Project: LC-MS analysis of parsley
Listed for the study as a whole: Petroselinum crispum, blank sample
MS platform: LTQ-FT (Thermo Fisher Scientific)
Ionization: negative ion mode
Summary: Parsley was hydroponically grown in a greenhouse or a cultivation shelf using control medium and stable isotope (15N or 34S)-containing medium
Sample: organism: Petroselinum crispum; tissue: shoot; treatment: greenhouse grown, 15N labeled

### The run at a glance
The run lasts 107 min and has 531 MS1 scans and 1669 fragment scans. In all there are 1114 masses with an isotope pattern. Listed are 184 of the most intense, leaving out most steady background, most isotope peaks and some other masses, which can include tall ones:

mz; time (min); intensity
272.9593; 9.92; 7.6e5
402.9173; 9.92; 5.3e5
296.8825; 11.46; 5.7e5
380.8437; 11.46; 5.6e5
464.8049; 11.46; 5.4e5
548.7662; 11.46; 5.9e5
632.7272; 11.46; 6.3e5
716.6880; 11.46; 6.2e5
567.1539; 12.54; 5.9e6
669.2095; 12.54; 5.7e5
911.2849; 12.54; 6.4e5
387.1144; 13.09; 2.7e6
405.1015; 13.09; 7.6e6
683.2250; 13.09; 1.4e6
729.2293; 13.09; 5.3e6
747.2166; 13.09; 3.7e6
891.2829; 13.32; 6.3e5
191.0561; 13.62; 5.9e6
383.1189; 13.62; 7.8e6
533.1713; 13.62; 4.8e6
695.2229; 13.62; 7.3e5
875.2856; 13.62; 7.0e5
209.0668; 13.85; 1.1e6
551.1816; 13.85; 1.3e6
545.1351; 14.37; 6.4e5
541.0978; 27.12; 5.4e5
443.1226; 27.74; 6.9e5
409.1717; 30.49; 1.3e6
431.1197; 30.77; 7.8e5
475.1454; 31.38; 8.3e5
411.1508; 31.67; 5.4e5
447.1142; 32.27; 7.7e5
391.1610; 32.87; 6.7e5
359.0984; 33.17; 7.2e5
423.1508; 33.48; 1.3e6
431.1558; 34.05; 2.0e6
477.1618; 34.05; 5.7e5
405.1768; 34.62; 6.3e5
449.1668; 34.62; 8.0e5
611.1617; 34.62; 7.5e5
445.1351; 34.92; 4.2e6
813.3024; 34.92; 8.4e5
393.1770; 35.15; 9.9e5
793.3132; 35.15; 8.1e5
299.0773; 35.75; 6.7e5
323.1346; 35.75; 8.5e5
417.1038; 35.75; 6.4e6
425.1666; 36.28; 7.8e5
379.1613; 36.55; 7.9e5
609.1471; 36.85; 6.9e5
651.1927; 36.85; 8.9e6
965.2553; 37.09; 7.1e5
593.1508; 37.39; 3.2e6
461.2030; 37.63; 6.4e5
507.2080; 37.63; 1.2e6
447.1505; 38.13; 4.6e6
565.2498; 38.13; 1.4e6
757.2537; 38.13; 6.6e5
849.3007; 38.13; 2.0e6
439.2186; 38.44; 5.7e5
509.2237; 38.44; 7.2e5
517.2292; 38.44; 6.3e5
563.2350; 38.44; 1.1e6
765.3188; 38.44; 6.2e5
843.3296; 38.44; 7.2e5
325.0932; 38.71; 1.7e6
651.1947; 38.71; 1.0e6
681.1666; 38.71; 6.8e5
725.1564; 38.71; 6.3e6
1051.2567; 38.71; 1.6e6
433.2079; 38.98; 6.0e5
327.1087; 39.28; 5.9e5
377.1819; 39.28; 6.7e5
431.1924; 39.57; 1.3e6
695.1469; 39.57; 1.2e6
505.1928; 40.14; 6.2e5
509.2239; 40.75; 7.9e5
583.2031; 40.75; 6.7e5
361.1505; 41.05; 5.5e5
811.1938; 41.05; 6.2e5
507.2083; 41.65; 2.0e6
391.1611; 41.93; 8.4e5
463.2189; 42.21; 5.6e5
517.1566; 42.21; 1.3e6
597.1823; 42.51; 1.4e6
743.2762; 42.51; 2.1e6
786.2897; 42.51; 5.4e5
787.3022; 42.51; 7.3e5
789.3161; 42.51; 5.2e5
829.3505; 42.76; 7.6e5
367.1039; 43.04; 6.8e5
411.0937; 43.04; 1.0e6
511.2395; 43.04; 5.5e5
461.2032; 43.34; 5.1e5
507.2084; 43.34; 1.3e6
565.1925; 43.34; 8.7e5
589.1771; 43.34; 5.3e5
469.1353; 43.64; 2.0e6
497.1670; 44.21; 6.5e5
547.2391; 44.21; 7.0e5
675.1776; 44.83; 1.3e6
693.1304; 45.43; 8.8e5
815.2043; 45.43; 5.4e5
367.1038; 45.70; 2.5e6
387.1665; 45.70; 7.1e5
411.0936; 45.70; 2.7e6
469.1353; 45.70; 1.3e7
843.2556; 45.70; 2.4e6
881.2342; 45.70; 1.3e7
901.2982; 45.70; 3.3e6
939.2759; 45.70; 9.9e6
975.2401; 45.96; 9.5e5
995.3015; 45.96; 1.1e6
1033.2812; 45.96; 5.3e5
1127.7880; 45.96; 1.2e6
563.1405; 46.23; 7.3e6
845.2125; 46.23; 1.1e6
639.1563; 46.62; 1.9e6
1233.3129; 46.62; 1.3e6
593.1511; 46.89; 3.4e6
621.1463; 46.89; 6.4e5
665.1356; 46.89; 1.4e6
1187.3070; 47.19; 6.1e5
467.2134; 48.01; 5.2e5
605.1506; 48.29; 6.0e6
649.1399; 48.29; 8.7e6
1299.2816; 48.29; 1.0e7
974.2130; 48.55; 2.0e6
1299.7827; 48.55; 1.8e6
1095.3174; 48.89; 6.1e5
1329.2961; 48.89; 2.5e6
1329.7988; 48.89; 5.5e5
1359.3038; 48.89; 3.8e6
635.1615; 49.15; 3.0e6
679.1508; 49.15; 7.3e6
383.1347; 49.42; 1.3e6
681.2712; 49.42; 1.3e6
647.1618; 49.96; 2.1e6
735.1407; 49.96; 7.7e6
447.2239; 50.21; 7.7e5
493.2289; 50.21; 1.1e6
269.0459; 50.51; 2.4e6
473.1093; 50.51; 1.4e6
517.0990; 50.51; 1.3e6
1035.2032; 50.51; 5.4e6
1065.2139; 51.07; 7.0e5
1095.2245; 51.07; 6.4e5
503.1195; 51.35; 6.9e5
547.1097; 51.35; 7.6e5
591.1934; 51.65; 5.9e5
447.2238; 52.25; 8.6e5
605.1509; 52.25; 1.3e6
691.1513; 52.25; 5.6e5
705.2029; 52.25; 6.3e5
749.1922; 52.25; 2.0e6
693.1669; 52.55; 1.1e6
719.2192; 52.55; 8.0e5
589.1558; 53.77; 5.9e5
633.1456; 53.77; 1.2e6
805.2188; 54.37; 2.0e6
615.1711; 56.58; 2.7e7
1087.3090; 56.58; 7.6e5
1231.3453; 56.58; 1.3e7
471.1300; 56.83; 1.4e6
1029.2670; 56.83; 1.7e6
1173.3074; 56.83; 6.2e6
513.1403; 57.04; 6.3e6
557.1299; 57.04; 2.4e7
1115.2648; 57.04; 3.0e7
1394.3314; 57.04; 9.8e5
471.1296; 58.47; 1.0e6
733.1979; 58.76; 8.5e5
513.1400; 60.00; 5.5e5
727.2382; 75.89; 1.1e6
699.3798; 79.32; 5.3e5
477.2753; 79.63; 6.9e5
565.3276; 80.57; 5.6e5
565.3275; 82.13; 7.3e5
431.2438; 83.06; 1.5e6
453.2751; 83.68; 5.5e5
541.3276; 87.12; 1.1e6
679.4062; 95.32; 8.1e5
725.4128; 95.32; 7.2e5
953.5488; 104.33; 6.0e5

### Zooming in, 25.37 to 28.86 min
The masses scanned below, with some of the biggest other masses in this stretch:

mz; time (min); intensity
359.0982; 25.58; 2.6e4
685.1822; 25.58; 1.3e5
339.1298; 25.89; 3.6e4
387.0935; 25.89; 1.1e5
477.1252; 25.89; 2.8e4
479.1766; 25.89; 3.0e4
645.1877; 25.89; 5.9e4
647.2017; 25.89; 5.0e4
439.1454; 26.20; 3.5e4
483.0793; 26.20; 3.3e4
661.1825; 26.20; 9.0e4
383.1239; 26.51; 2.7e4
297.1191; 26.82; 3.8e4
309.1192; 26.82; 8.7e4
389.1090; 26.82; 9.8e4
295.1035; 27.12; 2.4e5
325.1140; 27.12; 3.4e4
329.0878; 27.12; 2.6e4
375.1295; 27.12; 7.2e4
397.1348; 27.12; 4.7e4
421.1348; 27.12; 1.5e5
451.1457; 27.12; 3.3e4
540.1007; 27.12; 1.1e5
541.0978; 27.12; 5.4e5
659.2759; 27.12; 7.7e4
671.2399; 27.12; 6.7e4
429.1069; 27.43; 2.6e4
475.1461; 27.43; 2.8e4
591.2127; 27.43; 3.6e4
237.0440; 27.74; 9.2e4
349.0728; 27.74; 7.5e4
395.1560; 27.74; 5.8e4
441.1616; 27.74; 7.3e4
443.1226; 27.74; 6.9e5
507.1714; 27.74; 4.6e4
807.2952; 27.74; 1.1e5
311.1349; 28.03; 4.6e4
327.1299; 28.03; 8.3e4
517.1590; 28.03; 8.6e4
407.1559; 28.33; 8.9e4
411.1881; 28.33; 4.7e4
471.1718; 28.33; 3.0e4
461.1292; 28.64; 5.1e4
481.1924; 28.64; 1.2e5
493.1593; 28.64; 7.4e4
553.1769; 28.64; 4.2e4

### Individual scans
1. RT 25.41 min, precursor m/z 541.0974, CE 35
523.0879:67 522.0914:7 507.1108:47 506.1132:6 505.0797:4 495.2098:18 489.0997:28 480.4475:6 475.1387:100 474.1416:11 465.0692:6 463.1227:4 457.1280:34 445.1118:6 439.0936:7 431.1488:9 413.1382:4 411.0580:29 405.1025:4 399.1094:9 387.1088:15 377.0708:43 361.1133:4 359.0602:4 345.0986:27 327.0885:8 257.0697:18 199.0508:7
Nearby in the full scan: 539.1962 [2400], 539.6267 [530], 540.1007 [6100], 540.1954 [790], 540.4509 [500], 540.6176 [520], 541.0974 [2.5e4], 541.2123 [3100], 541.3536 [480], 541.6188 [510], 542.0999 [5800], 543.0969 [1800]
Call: Precursor loses H2O to 523.0879, H2S to 507.1108.

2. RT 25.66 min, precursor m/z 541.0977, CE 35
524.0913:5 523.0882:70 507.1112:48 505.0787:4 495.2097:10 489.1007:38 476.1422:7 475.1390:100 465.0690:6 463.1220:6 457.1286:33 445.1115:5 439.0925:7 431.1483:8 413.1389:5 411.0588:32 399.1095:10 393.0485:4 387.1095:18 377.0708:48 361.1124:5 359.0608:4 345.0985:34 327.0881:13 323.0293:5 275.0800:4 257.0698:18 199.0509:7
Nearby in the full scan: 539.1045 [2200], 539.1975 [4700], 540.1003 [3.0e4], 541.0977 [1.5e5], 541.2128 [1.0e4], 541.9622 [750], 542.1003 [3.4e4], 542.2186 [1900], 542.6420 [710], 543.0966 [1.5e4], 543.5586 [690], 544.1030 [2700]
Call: Precursor loses H2O to 523.0882, H2S to 507.1112.

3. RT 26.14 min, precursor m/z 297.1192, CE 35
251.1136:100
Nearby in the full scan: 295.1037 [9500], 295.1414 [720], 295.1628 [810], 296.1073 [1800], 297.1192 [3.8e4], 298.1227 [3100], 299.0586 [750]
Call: Precursor loses CH2O2 to 251.1136. Tentative composition C11H21O9-.

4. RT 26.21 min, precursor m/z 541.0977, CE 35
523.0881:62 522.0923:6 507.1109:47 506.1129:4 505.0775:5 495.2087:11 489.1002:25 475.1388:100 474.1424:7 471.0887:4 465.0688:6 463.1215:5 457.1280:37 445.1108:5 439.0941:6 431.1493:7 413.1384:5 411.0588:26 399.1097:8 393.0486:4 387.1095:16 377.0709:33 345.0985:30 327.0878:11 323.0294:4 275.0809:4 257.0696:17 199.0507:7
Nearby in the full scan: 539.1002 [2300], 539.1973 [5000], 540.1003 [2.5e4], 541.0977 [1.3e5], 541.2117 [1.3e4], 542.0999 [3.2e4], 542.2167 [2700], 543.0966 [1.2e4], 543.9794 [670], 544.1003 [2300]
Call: Precursor loses H2O to 523.0881, H2S to 507.1109.

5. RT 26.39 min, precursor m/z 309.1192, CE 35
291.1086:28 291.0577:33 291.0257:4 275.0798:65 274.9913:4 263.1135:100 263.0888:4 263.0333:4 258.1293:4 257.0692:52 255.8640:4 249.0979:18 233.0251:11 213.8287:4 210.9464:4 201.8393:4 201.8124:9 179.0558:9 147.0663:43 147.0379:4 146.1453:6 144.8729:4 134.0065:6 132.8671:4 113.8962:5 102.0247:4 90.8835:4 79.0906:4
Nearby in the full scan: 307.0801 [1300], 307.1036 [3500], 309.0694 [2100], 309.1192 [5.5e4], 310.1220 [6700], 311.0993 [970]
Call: Precursor loses H2O to 291.1086, CH2O2 to 263.1135, C2H4O2 to 249.0979, C6H10O5 to 147.0663. Assigned product ions: 291.1086 C12H19O8-, 263.1135 C11H19O7-, 249.0979 C10H17O7-, 147.0663 C6H11O4-. Tentative composition C12H21O9-.

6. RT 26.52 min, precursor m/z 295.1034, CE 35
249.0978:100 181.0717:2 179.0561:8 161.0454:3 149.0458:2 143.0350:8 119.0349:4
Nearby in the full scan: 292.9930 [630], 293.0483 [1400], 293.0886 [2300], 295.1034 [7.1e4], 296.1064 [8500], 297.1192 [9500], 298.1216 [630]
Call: The ion is C11H19O9-.

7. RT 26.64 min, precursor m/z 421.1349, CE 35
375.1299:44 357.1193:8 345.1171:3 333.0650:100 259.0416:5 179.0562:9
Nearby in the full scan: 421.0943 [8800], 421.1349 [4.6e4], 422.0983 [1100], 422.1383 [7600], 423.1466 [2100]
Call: Precursor loses CH2O2 to 375.1299. The ion is C17H25O12-. Much of the strong signal is not assigned to this ion.

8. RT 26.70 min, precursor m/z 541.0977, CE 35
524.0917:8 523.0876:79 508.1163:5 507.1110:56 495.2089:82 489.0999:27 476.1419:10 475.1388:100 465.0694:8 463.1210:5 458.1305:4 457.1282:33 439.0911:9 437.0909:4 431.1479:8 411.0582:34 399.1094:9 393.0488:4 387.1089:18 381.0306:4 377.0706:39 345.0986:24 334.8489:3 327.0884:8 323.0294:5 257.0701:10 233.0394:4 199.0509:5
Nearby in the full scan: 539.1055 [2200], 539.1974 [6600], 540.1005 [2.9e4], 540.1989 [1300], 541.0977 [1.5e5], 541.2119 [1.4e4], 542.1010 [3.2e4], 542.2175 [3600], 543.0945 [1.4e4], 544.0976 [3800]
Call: Precursor loses H2O to 523.0876, H2S to 507.1110.

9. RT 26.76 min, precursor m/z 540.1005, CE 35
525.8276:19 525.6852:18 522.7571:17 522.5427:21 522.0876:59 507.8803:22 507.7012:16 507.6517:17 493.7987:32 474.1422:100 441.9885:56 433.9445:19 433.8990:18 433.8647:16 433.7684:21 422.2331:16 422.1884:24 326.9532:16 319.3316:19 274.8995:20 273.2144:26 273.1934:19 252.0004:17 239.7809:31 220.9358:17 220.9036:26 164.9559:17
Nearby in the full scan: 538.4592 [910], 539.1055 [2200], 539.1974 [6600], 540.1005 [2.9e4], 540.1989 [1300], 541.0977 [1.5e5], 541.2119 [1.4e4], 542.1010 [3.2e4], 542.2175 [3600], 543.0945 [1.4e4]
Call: Reads as inorganic or metal-containing ion.

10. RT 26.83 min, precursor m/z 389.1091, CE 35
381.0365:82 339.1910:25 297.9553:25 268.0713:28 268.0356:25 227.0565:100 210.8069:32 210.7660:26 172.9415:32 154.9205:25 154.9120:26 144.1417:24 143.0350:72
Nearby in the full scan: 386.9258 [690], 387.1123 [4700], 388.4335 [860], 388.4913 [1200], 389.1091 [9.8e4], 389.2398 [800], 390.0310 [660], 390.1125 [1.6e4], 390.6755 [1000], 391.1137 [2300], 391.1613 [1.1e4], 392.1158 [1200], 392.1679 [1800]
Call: Precursor loses C6H10O5 to 227.0565. Tentative composition C16H21O11-. Much of the strong signal is not assigned to this ion.

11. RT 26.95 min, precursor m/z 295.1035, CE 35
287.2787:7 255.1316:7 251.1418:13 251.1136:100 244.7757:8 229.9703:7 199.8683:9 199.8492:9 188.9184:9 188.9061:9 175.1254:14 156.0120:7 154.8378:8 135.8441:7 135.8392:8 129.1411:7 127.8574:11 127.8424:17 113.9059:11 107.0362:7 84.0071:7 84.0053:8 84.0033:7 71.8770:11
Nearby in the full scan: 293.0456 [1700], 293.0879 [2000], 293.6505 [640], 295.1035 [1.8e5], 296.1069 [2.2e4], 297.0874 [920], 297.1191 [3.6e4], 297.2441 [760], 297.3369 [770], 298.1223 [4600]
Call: Precursor loses CO2 to 251.1136. Candidate ion formulas, none certain: C11H19O9- 0.09.

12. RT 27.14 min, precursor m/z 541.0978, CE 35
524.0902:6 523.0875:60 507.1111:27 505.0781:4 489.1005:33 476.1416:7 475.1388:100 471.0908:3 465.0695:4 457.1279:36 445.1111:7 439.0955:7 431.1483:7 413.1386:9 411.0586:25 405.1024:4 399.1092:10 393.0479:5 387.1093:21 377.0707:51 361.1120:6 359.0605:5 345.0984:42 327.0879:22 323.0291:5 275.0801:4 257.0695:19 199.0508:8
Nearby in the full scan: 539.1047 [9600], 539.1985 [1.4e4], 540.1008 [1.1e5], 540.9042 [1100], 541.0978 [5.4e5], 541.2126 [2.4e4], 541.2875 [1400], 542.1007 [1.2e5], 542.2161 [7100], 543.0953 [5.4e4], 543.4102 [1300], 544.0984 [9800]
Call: Precursor loses H2O to 523.0875, H2S to 507.1111.

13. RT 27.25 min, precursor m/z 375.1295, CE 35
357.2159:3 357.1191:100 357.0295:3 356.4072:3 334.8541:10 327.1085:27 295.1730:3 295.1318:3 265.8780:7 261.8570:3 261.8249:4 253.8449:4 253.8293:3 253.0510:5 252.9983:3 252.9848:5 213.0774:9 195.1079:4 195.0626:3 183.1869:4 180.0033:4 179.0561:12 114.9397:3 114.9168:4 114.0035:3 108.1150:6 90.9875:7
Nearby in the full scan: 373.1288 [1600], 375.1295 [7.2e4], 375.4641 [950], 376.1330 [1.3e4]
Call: This mass peaks at the same time as that of scan 7, which has this ion among its fragments, so it may be a piece formed before the scan. Going by this scan only: Precursor loses H2O to 357.1191. Assigned ions: 357.1191 C16H21O9-, 327.1085 C15H19O8-, 213.0774 C10H13O5-, 179.0561 C6H11O6-. Tentatively CC12CC3(O)OC(O1)C1(CO)C3CC21OC1OC(CO)C(O)C(O)C1O or a related isomer (C16H24O10, [M-H]-).

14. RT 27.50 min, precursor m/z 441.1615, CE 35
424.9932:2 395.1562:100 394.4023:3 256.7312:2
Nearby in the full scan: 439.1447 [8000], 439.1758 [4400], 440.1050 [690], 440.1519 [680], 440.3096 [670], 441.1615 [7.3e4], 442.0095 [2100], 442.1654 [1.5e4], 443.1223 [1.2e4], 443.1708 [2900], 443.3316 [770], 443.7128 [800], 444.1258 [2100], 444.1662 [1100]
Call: Precursor loses CH2O2 to 395.1562. Tentative composition C17H29O13-.

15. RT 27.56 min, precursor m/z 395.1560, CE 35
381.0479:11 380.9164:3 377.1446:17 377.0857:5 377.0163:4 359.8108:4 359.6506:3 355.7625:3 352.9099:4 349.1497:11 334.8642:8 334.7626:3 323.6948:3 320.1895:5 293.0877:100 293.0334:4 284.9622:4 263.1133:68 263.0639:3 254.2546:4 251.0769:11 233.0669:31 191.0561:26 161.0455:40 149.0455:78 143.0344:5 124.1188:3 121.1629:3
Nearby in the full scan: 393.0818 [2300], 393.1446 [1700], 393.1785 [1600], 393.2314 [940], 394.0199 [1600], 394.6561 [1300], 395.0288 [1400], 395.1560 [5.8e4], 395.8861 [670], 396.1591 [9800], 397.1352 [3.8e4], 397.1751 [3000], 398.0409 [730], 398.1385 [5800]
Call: Elutes with scan 14, whose fragments include this mass, so it may be a piece formed before the scan. From this scan alone: Assigned product ions: 293.0877 C11H17O9-, 149.0455 C5H9O5-. The ion is C16H27O11-.

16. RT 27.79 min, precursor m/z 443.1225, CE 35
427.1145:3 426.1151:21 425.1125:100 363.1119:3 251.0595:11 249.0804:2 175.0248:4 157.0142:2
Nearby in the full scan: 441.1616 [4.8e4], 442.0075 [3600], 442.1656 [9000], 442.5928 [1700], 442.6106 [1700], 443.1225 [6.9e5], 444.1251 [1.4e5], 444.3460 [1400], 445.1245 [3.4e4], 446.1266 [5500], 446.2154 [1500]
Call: Precursor loses H2O to 425.1125. Candidate ion formulas, none certain: C19H24ClN2O8- 0.26.

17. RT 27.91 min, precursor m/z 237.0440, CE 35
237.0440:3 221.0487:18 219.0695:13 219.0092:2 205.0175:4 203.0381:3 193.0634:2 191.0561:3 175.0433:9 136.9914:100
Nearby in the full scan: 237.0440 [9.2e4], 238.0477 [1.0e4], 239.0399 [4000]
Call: Candidate ion formulas, none certain: C8H13O6S- 0.87. The first would be C8H14O6S as [M-H]-. Under C8H13O6S-: assigned ions: 205.0175 C7H9O5S-, 175.0433 C7H11O3S-, 136.9914 C3H5O4S-.

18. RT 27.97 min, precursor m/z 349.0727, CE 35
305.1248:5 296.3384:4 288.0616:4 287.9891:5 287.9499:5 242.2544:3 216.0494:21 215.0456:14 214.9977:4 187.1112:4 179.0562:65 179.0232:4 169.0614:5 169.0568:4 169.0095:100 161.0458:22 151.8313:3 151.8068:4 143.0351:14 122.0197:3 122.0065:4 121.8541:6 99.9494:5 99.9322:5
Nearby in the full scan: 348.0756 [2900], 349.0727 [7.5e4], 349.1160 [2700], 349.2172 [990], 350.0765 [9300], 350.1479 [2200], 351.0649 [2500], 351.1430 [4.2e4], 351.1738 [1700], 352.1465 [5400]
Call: Precursor loses C6H12O6 to 169.0095.

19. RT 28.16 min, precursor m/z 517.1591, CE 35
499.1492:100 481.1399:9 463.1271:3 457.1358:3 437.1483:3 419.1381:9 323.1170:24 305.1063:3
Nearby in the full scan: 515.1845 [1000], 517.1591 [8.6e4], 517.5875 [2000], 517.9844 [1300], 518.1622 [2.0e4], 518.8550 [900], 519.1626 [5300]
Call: Precursor loses H2O to 499.1492.

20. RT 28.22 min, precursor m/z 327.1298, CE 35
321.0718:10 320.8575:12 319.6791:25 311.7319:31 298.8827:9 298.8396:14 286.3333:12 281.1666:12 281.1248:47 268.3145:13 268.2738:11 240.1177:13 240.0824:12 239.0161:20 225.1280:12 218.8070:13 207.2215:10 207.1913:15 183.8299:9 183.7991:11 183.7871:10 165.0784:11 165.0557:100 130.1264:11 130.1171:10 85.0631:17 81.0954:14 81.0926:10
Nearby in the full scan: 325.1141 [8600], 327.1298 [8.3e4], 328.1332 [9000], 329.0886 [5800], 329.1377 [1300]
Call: Precursor loses CH2O2 to 281.1248, C6H10O5 to 165.0784.

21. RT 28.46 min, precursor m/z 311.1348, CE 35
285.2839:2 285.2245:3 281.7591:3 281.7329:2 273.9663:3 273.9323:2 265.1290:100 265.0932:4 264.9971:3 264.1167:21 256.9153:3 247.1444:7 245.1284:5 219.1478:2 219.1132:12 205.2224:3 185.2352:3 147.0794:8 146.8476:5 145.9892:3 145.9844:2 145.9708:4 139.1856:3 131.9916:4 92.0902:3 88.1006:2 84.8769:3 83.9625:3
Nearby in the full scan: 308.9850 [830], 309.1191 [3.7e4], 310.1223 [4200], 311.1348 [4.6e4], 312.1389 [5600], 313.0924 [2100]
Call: Precursor loses CH2O2 to 265.1290. Tentative composition C12H23O9-.

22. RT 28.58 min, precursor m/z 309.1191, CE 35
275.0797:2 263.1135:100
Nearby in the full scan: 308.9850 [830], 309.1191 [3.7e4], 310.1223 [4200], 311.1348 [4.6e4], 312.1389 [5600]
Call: The ion is C12H21O9-.

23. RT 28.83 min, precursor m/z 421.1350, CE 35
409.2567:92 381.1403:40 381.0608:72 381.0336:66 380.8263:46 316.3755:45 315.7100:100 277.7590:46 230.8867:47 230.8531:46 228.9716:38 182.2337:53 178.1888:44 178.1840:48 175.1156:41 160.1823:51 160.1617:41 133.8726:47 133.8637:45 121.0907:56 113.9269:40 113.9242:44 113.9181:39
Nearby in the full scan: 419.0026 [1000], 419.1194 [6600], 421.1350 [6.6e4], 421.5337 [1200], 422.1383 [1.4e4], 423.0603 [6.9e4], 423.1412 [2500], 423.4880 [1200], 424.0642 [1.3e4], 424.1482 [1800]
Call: This mass peaks at the same time as that of scan 13, and the two masses fit one molecule, C16H24O10, as [M-H]- there and [M+HCOO]- here. That would make the ion C17H25O12-.

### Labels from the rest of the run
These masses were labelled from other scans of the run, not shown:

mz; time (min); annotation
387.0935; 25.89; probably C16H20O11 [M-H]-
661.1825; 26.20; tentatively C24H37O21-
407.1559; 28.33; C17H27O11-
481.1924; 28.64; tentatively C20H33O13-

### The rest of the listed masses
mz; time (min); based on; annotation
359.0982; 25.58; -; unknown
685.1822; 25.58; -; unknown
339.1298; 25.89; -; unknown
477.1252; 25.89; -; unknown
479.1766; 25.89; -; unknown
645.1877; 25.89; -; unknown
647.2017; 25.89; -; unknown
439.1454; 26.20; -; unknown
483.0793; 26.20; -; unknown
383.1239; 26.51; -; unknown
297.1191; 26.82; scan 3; tentatively C11H21O9-
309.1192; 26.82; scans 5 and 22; tentatively C12H21O9-
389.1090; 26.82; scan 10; tentatively C16H21O11- (the spectrum may be mixed)
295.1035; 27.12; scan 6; C11H19O9-
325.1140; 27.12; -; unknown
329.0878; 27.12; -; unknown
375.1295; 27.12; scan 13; tentatively CC12CC3(O)OC(O1)C1(CO)C3CC21OC1OC(CO)C(O)C(O)C1O or an isomer, C16H24O10 [M-H]-
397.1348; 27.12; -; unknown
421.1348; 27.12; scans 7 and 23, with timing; probably [M+HCOO]- of the molecule that gives 375.1295 (C16H24O10)
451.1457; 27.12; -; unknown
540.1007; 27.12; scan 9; probably an inorganic or metal-containing ion
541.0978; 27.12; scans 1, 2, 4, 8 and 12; unknown
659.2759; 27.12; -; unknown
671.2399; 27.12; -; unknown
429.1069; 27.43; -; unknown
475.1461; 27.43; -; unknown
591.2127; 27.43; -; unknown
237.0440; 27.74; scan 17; unknown
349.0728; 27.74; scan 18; unknown
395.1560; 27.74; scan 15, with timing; C16H27O11-, probably an in-source fragment of the molecule that gives 441.1616 (tentatively C17H29O13-)
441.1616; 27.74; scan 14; tentatively C17H29O13-
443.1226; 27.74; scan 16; unknown
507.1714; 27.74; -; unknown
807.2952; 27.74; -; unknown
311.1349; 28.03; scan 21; tentatively C12H23O9-
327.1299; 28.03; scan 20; unknown
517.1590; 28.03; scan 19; unknown
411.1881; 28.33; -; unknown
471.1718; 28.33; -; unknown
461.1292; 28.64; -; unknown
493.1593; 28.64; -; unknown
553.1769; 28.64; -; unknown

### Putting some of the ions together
- At 27.12 min, 2 masses probably come from one molecule, tentatively CC12CC3(O)OC(O1)C1(CO)C3CC21OC1OC(CO)C(O)C(O)C1O or an isomer (C16H24O10): 375.1295 [M-H]- and 421.1348 [M+HCOO]-.